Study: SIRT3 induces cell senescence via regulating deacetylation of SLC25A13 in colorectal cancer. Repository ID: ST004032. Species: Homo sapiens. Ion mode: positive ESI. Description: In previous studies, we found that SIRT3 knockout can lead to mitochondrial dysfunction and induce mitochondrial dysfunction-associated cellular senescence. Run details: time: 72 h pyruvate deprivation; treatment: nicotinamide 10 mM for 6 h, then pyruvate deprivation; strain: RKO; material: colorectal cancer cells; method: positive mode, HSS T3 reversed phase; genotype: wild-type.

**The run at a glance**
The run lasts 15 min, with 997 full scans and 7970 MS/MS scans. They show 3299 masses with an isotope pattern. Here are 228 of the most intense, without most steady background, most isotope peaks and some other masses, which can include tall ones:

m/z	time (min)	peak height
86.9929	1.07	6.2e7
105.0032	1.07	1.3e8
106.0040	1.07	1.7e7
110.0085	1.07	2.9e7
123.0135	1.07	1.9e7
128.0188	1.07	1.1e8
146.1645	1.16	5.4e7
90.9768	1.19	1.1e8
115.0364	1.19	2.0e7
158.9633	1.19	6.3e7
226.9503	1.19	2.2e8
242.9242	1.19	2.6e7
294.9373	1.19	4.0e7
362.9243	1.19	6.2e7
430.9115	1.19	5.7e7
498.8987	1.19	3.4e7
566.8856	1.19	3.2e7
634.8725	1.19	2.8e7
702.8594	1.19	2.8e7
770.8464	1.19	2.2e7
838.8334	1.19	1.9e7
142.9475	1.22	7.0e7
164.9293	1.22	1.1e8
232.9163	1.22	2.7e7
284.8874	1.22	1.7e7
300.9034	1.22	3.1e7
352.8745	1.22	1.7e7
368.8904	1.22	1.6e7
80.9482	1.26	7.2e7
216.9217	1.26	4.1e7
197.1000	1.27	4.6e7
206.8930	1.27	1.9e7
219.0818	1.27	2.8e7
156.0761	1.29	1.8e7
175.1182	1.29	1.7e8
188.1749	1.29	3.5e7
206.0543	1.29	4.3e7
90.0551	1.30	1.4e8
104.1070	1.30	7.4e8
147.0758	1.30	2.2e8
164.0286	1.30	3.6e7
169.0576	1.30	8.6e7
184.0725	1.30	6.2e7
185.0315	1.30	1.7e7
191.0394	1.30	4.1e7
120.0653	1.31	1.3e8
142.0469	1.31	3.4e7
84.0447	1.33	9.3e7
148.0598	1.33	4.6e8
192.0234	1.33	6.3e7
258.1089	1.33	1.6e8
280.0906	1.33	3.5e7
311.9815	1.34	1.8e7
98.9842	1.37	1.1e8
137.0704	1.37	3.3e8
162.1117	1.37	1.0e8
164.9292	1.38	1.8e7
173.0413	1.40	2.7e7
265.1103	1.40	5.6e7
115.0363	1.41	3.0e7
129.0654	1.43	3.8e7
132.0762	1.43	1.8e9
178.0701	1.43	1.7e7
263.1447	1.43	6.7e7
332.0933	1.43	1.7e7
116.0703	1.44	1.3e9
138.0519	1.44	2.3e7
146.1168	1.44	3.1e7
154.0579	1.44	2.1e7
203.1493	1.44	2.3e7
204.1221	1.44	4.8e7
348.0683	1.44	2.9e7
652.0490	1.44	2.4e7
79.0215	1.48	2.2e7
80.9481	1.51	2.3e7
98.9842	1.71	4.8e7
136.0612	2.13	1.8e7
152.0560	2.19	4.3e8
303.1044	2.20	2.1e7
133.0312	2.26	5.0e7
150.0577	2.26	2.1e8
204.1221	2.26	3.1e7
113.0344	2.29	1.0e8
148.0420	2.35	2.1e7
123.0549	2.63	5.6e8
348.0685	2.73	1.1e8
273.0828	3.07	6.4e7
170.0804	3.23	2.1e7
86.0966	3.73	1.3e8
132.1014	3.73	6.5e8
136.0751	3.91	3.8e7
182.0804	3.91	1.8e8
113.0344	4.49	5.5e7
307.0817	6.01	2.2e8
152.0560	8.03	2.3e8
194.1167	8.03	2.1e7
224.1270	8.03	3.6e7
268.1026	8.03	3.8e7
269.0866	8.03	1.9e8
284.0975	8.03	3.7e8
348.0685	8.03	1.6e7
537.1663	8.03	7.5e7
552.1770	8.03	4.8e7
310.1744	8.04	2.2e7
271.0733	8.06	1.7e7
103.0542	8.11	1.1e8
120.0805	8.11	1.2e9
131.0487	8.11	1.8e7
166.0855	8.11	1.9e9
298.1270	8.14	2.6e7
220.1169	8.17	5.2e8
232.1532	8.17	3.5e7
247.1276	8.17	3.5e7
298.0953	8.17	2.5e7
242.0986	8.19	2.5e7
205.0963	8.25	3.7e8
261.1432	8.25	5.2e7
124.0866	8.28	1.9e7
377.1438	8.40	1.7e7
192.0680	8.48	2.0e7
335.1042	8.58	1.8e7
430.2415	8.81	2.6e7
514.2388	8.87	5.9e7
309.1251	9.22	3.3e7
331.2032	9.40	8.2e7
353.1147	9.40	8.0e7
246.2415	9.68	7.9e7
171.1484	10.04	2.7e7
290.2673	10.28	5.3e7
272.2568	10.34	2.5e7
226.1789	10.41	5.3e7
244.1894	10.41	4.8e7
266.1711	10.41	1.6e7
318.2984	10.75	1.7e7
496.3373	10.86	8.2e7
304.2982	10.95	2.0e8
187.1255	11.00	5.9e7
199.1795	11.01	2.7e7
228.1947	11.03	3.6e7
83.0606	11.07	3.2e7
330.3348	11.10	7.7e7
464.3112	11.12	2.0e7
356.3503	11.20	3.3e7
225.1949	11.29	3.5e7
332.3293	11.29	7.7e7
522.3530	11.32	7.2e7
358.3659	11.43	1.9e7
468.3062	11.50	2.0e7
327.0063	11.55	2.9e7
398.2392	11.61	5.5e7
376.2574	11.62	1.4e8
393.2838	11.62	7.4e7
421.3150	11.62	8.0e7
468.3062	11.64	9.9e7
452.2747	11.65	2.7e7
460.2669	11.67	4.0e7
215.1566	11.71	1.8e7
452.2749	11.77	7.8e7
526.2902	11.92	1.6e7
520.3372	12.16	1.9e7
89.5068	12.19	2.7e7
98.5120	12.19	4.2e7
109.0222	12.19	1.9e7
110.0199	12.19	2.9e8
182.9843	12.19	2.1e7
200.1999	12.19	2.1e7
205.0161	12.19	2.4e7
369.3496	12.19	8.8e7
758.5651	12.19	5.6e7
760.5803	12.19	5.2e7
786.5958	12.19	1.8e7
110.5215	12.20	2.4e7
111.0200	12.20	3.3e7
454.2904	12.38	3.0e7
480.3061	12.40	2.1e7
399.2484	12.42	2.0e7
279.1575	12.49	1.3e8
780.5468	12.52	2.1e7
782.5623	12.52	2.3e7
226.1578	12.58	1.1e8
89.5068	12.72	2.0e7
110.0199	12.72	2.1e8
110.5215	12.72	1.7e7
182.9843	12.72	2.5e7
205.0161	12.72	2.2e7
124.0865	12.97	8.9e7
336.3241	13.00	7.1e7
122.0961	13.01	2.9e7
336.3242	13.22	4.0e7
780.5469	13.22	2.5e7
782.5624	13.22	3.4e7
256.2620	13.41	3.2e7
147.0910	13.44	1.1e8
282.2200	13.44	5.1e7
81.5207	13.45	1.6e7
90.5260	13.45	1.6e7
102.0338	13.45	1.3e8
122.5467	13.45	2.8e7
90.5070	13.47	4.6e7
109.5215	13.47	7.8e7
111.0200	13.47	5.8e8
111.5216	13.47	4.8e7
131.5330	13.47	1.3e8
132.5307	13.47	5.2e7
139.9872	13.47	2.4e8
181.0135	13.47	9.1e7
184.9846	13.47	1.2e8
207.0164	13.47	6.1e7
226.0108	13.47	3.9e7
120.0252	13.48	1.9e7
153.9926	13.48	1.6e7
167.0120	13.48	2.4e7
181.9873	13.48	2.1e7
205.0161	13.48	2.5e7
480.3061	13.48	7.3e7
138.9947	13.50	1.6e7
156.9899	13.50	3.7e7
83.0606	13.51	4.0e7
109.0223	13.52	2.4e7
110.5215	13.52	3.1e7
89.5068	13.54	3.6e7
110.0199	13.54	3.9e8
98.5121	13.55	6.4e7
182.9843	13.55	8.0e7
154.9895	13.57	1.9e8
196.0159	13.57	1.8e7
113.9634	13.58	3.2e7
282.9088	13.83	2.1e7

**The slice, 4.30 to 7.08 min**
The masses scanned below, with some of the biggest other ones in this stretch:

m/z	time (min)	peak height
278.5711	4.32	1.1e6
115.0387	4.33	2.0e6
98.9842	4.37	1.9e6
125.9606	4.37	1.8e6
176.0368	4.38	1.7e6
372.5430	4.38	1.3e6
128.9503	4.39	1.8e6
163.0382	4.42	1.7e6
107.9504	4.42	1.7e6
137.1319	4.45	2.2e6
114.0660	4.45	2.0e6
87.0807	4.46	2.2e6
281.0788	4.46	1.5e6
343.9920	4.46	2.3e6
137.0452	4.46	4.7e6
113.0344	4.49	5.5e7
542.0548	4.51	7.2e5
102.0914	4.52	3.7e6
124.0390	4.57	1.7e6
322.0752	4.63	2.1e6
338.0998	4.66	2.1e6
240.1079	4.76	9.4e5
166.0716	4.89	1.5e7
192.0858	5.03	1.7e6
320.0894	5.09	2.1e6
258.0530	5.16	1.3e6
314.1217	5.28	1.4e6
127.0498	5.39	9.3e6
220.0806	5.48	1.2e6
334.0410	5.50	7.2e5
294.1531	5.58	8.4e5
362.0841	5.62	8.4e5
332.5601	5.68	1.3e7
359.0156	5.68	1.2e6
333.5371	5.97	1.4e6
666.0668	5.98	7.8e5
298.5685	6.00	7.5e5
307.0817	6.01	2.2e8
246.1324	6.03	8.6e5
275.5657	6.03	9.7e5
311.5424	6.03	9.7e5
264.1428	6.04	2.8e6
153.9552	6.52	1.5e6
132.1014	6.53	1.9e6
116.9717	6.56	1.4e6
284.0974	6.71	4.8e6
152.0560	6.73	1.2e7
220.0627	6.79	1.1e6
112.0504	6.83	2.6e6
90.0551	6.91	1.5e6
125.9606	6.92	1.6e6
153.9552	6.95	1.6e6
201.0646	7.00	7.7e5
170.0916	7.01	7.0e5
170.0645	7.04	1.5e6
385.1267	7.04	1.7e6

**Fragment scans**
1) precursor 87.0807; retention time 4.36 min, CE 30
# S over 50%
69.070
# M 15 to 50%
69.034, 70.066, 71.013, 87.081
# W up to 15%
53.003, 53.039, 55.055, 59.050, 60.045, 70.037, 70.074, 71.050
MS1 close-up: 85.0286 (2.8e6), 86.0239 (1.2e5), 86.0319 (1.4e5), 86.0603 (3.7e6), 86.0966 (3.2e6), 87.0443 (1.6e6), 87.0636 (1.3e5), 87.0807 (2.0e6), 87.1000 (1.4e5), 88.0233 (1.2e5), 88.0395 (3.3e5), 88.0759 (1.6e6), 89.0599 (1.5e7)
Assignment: Neutral losses: H2O to 69.070. Small ions: 71.050 C4H7O+, 69.070 C5H9+, 55.055 C4H7+. Formula: undetermined. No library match. The spectrum may be mixed.

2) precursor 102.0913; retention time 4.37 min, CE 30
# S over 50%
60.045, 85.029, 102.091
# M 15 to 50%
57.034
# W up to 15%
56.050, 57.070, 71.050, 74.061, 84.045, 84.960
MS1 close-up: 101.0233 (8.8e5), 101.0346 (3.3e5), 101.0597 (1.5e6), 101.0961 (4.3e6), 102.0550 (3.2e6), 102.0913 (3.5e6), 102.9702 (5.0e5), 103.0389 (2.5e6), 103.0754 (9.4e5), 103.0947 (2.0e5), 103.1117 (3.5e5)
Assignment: Ion formula C5H12NO+; adduct and structure open. The spectrum may be mixed.

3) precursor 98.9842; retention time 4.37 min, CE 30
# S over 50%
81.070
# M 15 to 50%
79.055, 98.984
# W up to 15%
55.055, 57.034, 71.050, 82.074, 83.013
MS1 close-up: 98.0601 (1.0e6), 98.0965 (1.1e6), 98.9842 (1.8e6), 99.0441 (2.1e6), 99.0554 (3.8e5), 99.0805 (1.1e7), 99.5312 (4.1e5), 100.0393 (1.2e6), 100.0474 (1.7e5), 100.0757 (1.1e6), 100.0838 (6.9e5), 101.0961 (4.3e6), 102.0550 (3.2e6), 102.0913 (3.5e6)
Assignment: Formula: undetermined. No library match. The spectrum may be mixed.

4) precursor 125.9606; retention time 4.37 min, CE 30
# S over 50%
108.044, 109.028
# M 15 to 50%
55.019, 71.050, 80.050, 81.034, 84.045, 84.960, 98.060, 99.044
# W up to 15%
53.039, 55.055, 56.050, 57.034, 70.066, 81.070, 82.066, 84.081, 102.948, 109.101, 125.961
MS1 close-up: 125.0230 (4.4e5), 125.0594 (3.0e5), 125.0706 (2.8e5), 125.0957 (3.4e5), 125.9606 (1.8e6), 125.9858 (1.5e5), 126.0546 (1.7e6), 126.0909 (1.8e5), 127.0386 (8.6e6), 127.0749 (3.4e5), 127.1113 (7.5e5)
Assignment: Formula: undetermined. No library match. The spectrum may be mixed.

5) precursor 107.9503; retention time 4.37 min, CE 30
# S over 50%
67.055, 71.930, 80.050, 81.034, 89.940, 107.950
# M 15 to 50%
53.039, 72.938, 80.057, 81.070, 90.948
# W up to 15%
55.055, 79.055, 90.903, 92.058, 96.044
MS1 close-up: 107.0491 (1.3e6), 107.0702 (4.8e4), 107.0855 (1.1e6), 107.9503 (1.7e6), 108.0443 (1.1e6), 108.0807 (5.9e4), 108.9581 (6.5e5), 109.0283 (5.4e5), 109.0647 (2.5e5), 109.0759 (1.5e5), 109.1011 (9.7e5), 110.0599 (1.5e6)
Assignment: Neutral losses: H2O to 89.940, 2 H2O to 71.930. Formula: undetermined. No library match.

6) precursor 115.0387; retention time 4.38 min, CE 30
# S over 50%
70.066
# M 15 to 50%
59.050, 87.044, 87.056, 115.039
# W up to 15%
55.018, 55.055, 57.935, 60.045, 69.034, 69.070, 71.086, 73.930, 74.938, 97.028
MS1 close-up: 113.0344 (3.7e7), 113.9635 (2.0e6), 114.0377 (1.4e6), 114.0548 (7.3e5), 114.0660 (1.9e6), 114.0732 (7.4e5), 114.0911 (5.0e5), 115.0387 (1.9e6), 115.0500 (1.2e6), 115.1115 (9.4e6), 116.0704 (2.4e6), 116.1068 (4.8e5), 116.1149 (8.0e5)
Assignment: Small ions: 87.044 C4H7O2+, 69.034 C4H5O+, 59.050 C3H7O+. Formula: undetermined. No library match. The spectrum may be mixed.

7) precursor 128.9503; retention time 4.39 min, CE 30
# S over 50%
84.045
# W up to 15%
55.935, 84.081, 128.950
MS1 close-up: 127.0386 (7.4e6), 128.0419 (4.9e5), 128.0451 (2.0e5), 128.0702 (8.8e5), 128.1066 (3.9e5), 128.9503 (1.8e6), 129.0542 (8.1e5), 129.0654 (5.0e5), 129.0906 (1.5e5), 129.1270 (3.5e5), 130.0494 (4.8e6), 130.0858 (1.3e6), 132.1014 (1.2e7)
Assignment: Formula: undetermined. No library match. The spectrum may be mixed.

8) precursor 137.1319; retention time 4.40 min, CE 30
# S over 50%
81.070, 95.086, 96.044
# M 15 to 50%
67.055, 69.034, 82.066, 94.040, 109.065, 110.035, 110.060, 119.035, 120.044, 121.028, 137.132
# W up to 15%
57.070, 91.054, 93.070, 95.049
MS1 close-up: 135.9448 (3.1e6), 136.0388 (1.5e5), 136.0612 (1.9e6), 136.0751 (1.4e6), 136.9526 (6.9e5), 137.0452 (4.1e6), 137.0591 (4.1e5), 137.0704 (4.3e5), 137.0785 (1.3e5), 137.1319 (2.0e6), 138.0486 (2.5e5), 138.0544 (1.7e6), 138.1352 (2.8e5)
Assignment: Ion formula C10H17+; adduct and structure open. The spectrum may be mixed.

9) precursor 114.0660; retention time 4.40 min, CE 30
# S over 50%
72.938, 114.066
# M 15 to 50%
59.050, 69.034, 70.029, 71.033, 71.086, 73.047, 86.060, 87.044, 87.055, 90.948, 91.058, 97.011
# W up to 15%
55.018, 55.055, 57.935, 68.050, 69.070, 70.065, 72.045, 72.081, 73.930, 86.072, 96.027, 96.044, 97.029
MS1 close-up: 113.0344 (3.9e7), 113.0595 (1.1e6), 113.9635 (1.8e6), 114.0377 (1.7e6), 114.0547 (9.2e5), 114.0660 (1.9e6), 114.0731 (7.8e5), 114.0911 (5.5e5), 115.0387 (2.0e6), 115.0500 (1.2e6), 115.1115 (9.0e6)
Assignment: Best ion formula, uncertain: C4H8N3O+. A better scan would help confirm this. The spectrum may be mixed.

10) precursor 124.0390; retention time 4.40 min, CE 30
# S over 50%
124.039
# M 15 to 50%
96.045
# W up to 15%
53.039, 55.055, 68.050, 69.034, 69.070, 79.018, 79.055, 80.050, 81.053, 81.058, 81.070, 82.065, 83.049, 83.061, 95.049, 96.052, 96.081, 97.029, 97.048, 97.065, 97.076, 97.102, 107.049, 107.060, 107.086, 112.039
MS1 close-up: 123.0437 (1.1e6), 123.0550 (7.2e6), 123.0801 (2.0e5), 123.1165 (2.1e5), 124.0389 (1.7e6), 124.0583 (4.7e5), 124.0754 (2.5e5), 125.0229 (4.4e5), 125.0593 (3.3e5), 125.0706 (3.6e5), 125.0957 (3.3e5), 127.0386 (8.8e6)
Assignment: Best ion formula, uncertain: C6H6NO2+.
Assigned peaks: 68.050: C4H6N+ (C2O2 lost) | 69.034: C4H5O+ (C2HNO lost) | 79.018: C5H3O+ (CH3NO lost) | 80.050: C5H6N+ (CO2 lost) | 96.045: C5H6NO+ (CO lost) | 97.029: C5H5O2+ (HCN lost) | 124.039: C6H6NO2+ (precursor)

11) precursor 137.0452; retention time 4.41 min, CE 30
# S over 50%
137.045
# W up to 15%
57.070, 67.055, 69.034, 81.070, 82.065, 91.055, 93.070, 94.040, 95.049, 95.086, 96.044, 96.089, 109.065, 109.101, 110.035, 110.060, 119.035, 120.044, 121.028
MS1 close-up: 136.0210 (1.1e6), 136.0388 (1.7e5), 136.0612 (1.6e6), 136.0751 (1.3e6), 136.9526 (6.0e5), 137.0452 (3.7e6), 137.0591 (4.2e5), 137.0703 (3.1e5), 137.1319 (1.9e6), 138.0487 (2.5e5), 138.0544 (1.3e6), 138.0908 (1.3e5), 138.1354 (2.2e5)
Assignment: Ion formula C5H5N4O+; adduct and structure open. The spectrum may be mixed.

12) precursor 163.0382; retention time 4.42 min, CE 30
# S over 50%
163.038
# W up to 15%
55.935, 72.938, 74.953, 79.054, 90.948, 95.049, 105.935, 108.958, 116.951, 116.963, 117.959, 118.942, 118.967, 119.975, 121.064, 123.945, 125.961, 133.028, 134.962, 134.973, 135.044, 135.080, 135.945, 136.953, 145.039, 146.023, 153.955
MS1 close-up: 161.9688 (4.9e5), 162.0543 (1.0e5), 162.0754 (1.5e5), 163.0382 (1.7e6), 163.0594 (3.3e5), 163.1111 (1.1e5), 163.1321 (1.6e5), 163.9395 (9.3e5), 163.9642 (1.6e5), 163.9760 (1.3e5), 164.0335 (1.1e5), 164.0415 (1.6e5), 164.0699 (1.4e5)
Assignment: Ion formula C9H7O3+; adduct and structure open.

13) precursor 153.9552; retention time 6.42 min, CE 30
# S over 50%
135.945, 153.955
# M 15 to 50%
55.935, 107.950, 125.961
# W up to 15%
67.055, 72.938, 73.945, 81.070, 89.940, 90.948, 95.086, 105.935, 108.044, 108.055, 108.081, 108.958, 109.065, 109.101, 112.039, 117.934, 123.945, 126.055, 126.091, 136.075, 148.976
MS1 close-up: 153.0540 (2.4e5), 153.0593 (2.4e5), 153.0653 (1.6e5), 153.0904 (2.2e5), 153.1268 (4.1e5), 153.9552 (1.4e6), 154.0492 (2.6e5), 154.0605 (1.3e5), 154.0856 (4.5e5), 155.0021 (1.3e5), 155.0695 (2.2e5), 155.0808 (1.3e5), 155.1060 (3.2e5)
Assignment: Probably not a sample metabolite as such: iron adduct ion, FeC2H5NO2Na+.

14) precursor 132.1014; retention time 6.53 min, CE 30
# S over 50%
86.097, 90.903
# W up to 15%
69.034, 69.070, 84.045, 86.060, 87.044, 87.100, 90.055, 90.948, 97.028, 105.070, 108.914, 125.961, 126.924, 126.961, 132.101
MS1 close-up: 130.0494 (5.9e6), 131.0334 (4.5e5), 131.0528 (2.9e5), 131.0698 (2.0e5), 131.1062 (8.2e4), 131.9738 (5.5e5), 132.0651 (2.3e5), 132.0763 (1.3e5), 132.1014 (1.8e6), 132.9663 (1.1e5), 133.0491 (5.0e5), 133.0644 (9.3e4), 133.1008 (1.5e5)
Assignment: [M+H]+ of C6H13NO2; a weak lead is Leucine, CC(C)CC(N)C(=O)O or something close to it. Likely class: Carboxylic acids and derivatives.
Assigned peaks: 69.034: C4H5O+ | 69.070: C5H9+ (CH5NO2 lost) | 84.045: C4H6NO+ | 86.060: C4H8NO+ (C2H6O lost) | 86.097: C5H12N+ (CH2O2 lost) | 87.044: C4H7O2+ (C2H7N lost) | 90.055: C3H8NO2+ (C3H6 lost) | 132.101: C6H14NO2+ (precursor)

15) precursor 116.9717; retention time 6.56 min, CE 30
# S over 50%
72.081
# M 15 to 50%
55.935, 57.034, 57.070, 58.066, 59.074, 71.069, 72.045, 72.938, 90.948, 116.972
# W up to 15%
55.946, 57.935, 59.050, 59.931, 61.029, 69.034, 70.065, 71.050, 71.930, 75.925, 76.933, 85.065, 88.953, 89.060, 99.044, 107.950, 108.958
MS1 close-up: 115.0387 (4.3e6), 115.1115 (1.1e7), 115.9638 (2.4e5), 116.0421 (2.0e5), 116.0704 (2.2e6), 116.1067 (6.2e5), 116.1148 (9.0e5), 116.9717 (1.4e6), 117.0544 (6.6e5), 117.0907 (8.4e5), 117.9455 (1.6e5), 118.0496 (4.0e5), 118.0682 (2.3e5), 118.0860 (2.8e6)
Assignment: Formula: undetermined. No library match. The spectrum may be mixed.

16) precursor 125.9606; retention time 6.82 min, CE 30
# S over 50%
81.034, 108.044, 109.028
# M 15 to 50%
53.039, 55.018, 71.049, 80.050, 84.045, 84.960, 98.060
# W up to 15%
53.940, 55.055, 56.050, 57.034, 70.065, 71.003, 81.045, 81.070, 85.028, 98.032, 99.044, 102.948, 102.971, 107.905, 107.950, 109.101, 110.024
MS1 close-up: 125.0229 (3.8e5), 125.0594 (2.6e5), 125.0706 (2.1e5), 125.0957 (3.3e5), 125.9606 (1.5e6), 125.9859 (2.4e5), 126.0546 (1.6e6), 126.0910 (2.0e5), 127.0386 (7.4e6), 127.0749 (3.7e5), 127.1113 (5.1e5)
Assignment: Formula: undetermined. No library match. The spectrum may be mixed.

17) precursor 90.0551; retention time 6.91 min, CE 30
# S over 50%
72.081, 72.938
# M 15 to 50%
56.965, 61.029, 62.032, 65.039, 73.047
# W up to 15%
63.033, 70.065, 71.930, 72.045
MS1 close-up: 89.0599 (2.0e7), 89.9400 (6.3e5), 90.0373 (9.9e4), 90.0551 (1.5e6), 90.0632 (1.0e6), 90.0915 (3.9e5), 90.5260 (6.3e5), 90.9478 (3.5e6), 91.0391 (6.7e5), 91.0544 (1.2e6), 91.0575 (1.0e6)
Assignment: Small ions: 72.045 C3H6NO+. Formula: undetermined. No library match. The spectrum may be mixed.

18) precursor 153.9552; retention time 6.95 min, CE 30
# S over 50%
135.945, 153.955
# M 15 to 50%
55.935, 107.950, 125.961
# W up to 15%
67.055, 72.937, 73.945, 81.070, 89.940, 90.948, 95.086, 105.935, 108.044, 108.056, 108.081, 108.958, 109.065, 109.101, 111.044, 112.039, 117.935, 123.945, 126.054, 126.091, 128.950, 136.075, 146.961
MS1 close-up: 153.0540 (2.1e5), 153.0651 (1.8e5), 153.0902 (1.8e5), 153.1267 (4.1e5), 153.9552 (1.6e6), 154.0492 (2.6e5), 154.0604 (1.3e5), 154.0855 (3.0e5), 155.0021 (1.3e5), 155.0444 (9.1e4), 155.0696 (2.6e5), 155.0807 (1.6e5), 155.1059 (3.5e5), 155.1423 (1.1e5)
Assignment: Probably not a sample metabolite as such: iron adduct ion, FeC2H5NO2Na+.

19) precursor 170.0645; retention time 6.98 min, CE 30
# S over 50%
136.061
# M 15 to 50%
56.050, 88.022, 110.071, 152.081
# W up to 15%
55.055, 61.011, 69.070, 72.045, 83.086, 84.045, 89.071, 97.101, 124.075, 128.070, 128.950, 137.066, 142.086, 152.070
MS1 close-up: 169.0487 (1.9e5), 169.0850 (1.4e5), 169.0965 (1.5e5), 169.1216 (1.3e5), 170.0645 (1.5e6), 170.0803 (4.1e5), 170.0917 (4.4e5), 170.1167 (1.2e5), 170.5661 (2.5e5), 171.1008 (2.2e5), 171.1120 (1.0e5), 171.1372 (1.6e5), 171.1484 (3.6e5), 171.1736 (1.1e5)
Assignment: Small ions: 124.075 C7H10NO+, 83.086 C6H11+, 72.045 C3H6NO+. Formula: undetermined. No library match.

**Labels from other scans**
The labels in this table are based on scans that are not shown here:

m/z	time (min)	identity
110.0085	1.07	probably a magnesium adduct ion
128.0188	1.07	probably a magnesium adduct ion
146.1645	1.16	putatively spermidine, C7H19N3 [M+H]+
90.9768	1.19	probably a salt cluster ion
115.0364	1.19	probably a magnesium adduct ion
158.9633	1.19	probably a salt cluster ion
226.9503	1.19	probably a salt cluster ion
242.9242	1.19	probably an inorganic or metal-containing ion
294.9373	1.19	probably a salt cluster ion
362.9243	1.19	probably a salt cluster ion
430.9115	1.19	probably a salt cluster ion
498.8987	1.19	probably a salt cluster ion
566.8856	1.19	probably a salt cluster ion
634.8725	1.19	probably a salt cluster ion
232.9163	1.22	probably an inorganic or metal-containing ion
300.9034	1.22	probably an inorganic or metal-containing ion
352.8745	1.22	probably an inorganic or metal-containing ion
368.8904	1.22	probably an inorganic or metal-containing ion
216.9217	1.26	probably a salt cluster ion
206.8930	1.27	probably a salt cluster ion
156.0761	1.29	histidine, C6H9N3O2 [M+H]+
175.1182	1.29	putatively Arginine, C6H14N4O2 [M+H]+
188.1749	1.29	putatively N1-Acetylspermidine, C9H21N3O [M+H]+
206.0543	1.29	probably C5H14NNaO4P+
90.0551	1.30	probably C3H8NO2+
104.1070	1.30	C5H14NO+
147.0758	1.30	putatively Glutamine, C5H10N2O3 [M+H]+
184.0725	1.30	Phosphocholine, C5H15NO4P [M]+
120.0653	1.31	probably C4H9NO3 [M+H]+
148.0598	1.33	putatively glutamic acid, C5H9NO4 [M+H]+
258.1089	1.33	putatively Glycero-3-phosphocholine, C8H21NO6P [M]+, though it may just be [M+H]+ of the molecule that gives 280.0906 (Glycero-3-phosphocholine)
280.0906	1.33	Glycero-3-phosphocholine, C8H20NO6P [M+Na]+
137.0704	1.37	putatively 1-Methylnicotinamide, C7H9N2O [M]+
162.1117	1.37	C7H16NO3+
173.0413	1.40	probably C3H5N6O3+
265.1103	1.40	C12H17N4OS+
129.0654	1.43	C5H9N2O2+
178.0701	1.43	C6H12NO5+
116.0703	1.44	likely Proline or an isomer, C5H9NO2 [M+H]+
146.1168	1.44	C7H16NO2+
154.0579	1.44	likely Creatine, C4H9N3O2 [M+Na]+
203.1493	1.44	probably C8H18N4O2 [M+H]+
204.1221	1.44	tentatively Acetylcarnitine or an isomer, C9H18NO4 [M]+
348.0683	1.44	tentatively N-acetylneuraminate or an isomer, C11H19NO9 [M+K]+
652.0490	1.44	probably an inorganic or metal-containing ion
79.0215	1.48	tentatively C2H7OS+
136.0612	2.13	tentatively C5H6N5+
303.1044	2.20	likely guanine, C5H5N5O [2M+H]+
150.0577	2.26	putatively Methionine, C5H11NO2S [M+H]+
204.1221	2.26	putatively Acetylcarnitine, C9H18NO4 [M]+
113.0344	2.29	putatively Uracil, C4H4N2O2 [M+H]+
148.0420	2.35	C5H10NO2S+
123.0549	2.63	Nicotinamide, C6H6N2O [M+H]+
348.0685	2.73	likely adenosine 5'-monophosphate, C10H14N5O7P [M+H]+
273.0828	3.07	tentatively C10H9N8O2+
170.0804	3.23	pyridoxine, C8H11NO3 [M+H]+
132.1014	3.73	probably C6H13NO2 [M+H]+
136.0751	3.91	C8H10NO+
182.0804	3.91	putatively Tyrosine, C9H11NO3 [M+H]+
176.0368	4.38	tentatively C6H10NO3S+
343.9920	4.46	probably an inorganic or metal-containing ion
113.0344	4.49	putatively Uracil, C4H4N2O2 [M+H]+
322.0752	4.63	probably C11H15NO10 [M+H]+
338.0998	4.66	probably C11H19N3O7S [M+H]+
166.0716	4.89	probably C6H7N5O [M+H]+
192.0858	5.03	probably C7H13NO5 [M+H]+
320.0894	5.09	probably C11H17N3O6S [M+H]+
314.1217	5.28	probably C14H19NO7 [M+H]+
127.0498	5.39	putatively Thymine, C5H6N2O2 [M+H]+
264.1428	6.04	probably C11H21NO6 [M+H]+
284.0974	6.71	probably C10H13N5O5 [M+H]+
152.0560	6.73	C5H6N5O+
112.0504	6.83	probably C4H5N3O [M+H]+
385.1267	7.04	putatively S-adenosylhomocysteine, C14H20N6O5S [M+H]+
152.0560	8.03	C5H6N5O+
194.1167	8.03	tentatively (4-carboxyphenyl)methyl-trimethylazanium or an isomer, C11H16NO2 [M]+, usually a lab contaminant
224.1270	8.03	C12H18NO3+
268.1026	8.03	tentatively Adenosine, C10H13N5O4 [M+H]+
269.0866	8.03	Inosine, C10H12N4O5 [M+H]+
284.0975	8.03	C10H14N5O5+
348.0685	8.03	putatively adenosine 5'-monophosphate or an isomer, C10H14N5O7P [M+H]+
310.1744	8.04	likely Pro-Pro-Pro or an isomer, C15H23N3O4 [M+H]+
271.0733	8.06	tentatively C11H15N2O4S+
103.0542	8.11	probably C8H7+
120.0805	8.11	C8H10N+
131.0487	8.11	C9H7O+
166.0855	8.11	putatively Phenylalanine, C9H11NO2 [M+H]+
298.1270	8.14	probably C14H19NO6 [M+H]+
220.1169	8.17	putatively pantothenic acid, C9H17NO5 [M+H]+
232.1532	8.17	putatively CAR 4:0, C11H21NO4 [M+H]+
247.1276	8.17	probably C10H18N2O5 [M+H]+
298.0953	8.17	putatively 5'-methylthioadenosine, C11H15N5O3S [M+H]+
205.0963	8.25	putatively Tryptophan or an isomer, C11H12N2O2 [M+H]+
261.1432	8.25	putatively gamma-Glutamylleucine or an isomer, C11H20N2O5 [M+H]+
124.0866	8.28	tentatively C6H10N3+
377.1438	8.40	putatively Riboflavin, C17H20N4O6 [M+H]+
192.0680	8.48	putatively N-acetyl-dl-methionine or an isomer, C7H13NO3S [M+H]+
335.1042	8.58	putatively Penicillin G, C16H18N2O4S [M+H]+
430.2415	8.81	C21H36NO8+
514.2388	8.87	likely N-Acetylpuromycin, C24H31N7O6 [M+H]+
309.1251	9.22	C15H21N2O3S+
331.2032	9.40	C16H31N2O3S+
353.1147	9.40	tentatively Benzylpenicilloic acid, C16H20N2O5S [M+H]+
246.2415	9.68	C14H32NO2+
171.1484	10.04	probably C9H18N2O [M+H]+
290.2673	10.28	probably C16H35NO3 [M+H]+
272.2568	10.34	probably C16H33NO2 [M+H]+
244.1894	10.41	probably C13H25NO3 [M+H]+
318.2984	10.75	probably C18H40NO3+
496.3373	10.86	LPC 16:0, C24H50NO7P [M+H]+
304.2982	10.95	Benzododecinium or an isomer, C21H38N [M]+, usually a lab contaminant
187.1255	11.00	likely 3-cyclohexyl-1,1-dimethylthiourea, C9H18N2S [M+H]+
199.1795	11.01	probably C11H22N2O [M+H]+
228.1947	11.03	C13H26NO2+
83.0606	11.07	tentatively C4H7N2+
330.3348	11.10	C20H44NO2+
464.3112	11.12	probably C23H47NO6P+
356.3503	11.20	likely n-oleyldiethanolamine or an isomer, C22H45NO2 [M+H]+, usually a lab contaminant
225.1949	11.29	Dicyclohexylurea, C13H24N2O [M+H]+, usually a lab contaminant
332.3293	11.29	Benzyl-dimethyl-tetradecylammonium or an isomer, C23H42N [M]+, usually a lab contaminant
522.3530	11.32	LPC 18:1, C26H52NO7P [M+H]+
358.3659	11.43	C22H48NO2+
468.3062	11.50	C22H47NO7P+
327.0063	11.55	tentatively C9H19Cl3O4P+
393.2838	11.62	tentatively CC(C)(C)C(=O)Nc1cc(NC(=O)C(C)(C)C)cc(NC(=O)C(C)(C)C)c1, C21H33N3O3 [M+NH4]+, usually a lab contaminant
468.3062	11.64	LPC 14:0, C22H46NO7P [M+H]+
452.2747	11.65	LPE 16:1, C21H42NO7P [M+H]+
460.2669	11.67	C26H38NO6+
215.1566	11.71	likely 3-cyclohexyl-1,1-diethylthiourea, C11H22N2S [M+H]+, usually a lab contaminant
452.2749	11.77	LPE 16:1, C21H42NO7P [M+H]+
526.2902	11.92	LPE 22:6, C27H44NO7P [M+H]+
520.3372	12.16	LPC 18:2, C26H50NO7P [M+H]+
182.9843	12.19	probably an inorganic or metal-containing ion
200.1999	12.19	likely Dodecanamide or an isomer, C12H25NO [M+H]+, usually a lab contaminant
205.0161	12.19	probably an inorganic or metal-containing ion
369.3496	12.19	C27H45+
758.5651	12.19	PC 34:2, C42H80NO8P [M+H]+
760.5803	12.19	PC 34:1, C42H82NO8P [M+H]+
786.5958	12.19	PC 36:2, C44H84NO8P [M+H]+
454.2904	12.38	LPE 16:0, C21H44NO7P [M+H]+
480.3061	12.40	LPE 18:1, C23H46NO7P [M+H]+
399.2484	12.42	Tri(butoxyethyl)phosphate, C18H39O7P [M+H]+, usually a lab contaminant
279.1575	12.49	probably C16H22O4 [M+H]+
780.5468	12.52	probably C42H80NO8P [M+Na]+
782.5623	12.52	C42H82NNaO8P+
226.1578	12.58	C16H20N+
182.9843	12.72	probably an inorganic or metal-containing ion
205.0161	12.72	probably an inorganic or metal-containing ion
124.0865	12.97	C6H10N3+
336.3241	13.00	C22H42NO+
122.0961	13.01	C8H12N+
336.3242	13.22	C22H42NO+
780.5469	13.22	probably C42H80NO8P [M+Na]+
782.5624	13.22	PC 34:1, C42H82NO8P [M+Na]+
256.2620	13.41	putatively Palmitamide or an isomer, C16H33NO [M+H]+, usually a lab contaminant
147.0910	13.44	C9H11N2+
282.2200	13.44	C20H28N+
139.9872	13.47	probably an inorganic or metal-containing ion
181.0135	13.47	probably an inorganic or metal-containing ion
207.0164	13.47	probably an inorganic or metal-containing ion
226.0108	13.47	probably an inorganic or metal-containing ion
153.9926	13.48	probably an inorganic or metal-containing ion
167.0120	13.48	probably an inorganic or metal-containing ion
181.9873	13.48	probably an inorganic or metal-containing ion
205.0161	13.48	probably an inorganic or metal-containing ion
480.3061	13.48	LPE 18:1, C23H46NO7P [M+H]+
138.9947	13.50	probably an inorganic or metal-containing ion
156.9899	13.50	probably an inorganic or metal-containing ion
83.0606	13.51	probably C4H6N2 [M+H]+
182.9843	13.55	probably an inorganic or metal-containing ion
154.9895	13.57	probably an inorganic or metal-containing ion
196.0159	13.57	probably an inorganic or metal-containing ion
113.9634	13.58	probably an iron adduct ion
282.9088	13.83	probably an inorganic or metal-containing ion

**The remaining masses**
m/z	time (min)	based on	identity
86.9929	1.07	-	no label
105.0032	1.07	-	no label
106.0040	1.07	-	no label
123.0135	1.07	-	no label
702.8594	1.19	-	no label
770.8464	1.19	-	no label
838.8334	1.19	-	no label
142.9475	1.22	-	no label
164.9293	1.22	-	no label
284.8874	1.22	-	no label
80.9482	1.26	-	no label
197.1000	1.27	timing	probably [M+Na]+ of the molecule that gives 175.1182 (putatively Arginine)
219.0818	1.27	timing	probably [M+2Na-H]+ of the molecule that gives 175.1182 (putatively Arginine)
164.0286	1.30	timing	probably [M+2Na-H]+ of the molecule that gives 120.0653 (C4H9NO3)
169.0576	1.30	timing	probably [M+Na]+ of the molecule that gives 147.0758 (putatively Glutamine)
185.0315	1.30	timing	probably [M+K]+ of the molecule that gives 147.0758 (putatively Glutamine)
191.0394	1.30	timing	probably [M+2Na-H]+ of the molecule that gives 147.0758 (putatively Glutamine)
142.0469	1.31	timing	probably [M+Na]+ of the molecule that gives 120.0653 (C4H9NO3)
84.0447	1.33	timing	probably [M+H-2H2O]+ of the molecule that gives 120.0653 (C4H9NO3)
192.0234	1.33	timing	probably [M+2Na-H]+ of the molecule that gives 148.0598 (putatively glutamic acid)
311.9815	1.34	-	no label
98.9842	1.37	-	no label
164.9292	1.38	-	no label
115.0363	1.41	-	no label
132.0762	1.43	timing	probably [M+H]+ of the molecule that gives 154.0579 (likely Creatine)
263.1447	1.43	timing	probably [2M+H]+ of the molecule that gives 154.0579 (likely Creatine)
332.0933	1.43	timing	probably [M+Na]+ of the molecule that gives 348.0683 (tentatively N-acetylneuraminate or an isomer)
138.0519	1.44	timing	probably [M+Na]+ of the molecule that gives 116.0703 (likely Proline or an isomer)
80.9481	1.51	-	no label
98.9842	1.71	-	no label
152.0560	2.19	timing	probably [M+H]+ of the molecule that gives 303.1044 (likely guanine)
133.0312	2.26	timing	probably [M+H-NH3]+ of the molecule that gives 150.0577 (putatively Methionine)
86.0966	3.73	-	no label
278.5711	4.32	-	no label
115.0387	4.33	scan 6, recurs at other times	no label (perhaps background, or a peak's tail)
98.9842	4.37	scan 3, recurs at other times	no label (perhaps background, or a peak's tail)
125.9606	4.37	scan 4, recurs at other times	no label (perhaps background, or a peak's tail)
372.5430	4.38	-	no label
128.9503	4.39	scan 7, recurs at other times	no label (perhaps background, or a peak's tail)
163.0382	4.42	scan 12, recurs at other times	probably C9H7O3+ (perhaps background, or a peak's tail)
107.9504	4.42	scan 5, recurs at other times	no label (perhaps background, or a peak's tail)
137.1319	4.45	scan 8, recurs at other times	probably C10H17+ (the spectrum may be mixed) (perhaps background, or a peak's tail)
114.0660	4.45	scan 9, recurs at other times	tentatively C4H8N3O+ (the spectrum may be mixed) (perhaps background, or a peak's tail)
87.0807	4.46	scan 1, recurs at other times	no label (perhaps background, or a peak's tail)
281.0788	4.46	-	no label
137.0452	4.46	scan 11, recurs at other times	probably C5H5N4O+ (the spectrum may be mixed) (perhaps background, or a peak's tail)
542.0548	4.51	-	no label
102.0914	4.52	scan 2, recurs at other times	probably C5H12NO+ (the spectrum may be mixed) (perhaps background, or a peak's tail)
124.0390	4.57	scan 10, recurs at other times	tentatively C6H6NO2+ (perhaps background, or a peak's tail)
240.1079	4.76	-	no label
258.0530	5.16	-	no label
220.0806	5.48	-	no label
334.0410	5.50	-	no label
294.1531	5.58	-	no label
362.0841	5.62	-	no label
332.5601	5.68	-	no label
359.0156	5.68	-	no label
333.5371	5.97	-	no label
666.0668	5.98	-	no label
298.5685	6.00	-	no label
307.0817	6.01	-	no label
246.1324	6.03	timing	probably [M+H-H2O]+ of the molecule that gives 264.1428 (C11H21NO6)
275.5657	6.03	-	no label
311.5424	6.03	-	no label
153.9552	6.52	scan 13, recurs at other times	probably an iron adduct ion (perhaps background, or a peak's tail)
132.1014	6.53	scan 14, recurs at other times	tentatively Leucine or an isomer, C6H13NO2 [M+H]+ (perhaps background, or a peak's tail)
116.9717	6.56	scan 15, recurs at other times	no label (perhaps background, or a peak's tail)
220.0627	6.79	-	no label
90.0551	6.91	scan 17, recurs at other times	no label (perhaps background, or a peak's tail)
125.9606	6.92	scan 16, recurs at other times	no label (perhaps background, or a peak's tail)
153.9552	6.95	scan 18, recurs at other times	probably an iron adduct ion (perhaps background, or a peak's tail)
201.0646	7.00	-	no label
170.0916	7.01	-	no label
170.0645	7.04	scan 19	no label
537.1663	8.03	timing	probably [2M+H]+ of the molecule that gives 269.0866 (Inosine)
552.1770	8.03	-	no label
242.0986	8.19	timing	probably [M+Na]+ of the molecule that gives 220.1169 (putatively pantothenic acid)
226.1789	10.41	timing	probably [M+H-H2O]+ of the molecule that gives 244.1894 (C13H25NO3)
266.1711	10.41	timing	probably [M+Na]+ of the molecule that gives 244.1894 (C13H25NO3)
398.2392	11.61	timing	probably [M+Na]+ of the molecule that gives 393.2838 (C21H33N3O3), usually a lab contaminant
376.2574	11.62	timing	probably [M+H]+ of the molecule that gives 393.2838 (C21H33N3O3), usually a lab contaminant
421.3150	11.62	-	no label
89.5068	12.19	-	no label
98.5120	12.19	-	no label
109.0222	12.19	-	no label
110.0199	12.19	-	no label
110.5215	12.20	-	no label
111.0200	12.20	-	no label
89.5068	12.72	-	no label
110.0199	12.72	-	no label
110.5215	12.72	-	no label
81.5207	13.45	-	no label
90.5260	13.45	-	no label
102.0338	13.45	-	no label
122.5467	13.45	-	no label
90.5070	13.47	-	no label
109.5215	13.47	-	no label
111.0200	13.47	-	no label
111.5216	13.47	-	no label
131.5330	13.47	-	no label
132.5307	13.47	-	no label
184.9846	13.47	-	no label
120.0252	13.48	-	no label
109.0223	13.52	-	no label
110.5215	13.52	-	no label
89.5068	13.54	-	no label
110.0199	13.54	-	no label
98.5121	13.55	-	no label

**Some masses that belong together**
- At 1.29 min, 3 masses probably come from one molecule, putatively Arginine (C6H14N4O2): 175.1182 [M+H]+, 197.1000 [M+Na]+ and 219.0818 [M+2Na-H]+.
- At 1.30 min, 4 masses probably come from one molecule, putatively Glutamine (C5H10N2O3): 147.0758 [M+H]+, 169.0576 [M+Na]+, 185.0315 [M+K]+ and 191.0394 [M+2Na-H]+.
- At 1.31 min, 4 masses probably come from one molecule, C4H9NO3: 120.0653 [M+H]+, 142.0469 [M+Na]+, 84.0447 [M+H-2H2O]+ and 164.0286 [M+2Na-H]+.
- At 1.33 min, 2 masses probably come from one molecule, putatively glutamic acid (C5H9NO4): 148.0598 [M+H]+ and 192.0234 [M+2Na-H]+.
- At 1.44 min, 2 masses probably come from one molecule, likely Proline or an isomer (C5H9NO2): 116.0703 [M+H]+ and 138.0519 [M+Na]+.
- At 1.44 min, 3 masses probably come from one molecule, likely Creatine (C4H9N3O2): 154.0579 [M+Na]+, 132.0762 [M+H]+ and 263.1447 [2M+H]+.
- At 1.44 min, 2 masses probably come from one molecule, tentatively N-acetylneuraminate or an isomer (C11H19NO9): 348.0683 [M+K]+ and 332.0933 [M+Na]+.
- At 2.20 min, 2 masses probably come from one molecule, likely guanine (C5H5N5O): 303.1044 [2M+H]+ and 152.0560 [M+H]+.
- At 2.26 min, 2 masses probably come from one molecule, putatively Methionine (C5H11NO2S): 150.0577 [M+H]+ and 133.0312 [M+H-NH3]+.
- At 6.04 min, 2 masses probably come from one molecule, C11H21NO6: 264.1428 [M+H]+ and 246.1324 [M+H-H2O]+.
- At 8.03 min, 2 masses probably come from one molecule, Inosine (C10H12N4O5): 269.0866 [M+H]+ and 537.1663 [2M+H]+.
- At 8.17 min, 2 masses probably come from one molecule, putatively pantothenic acid (C9H17NO5): 220.1169 [M+H]+ and 242.0986 [M+Na]+.
- At 10.41 min, 3 masses probably come from one molecule, C13H25NO3: 244.1894 [M+H]+, 266.1711 [M+Na]+ and 226.1789 [M+H-H2O]+.
- At 11.62 min, 3 masses probably come from one molecule, tentatively CC(C)(C)C(=O)Nc1cc(NC(=O)C(C)(C)C)cc(NC(=O)C(C)(C)C)c1 (C21H33N3O3), usually a lab contaminant: 393.2838 [M+NH4]+, 376.2574 [M+H]+ and 398.2392 [M+Na]+.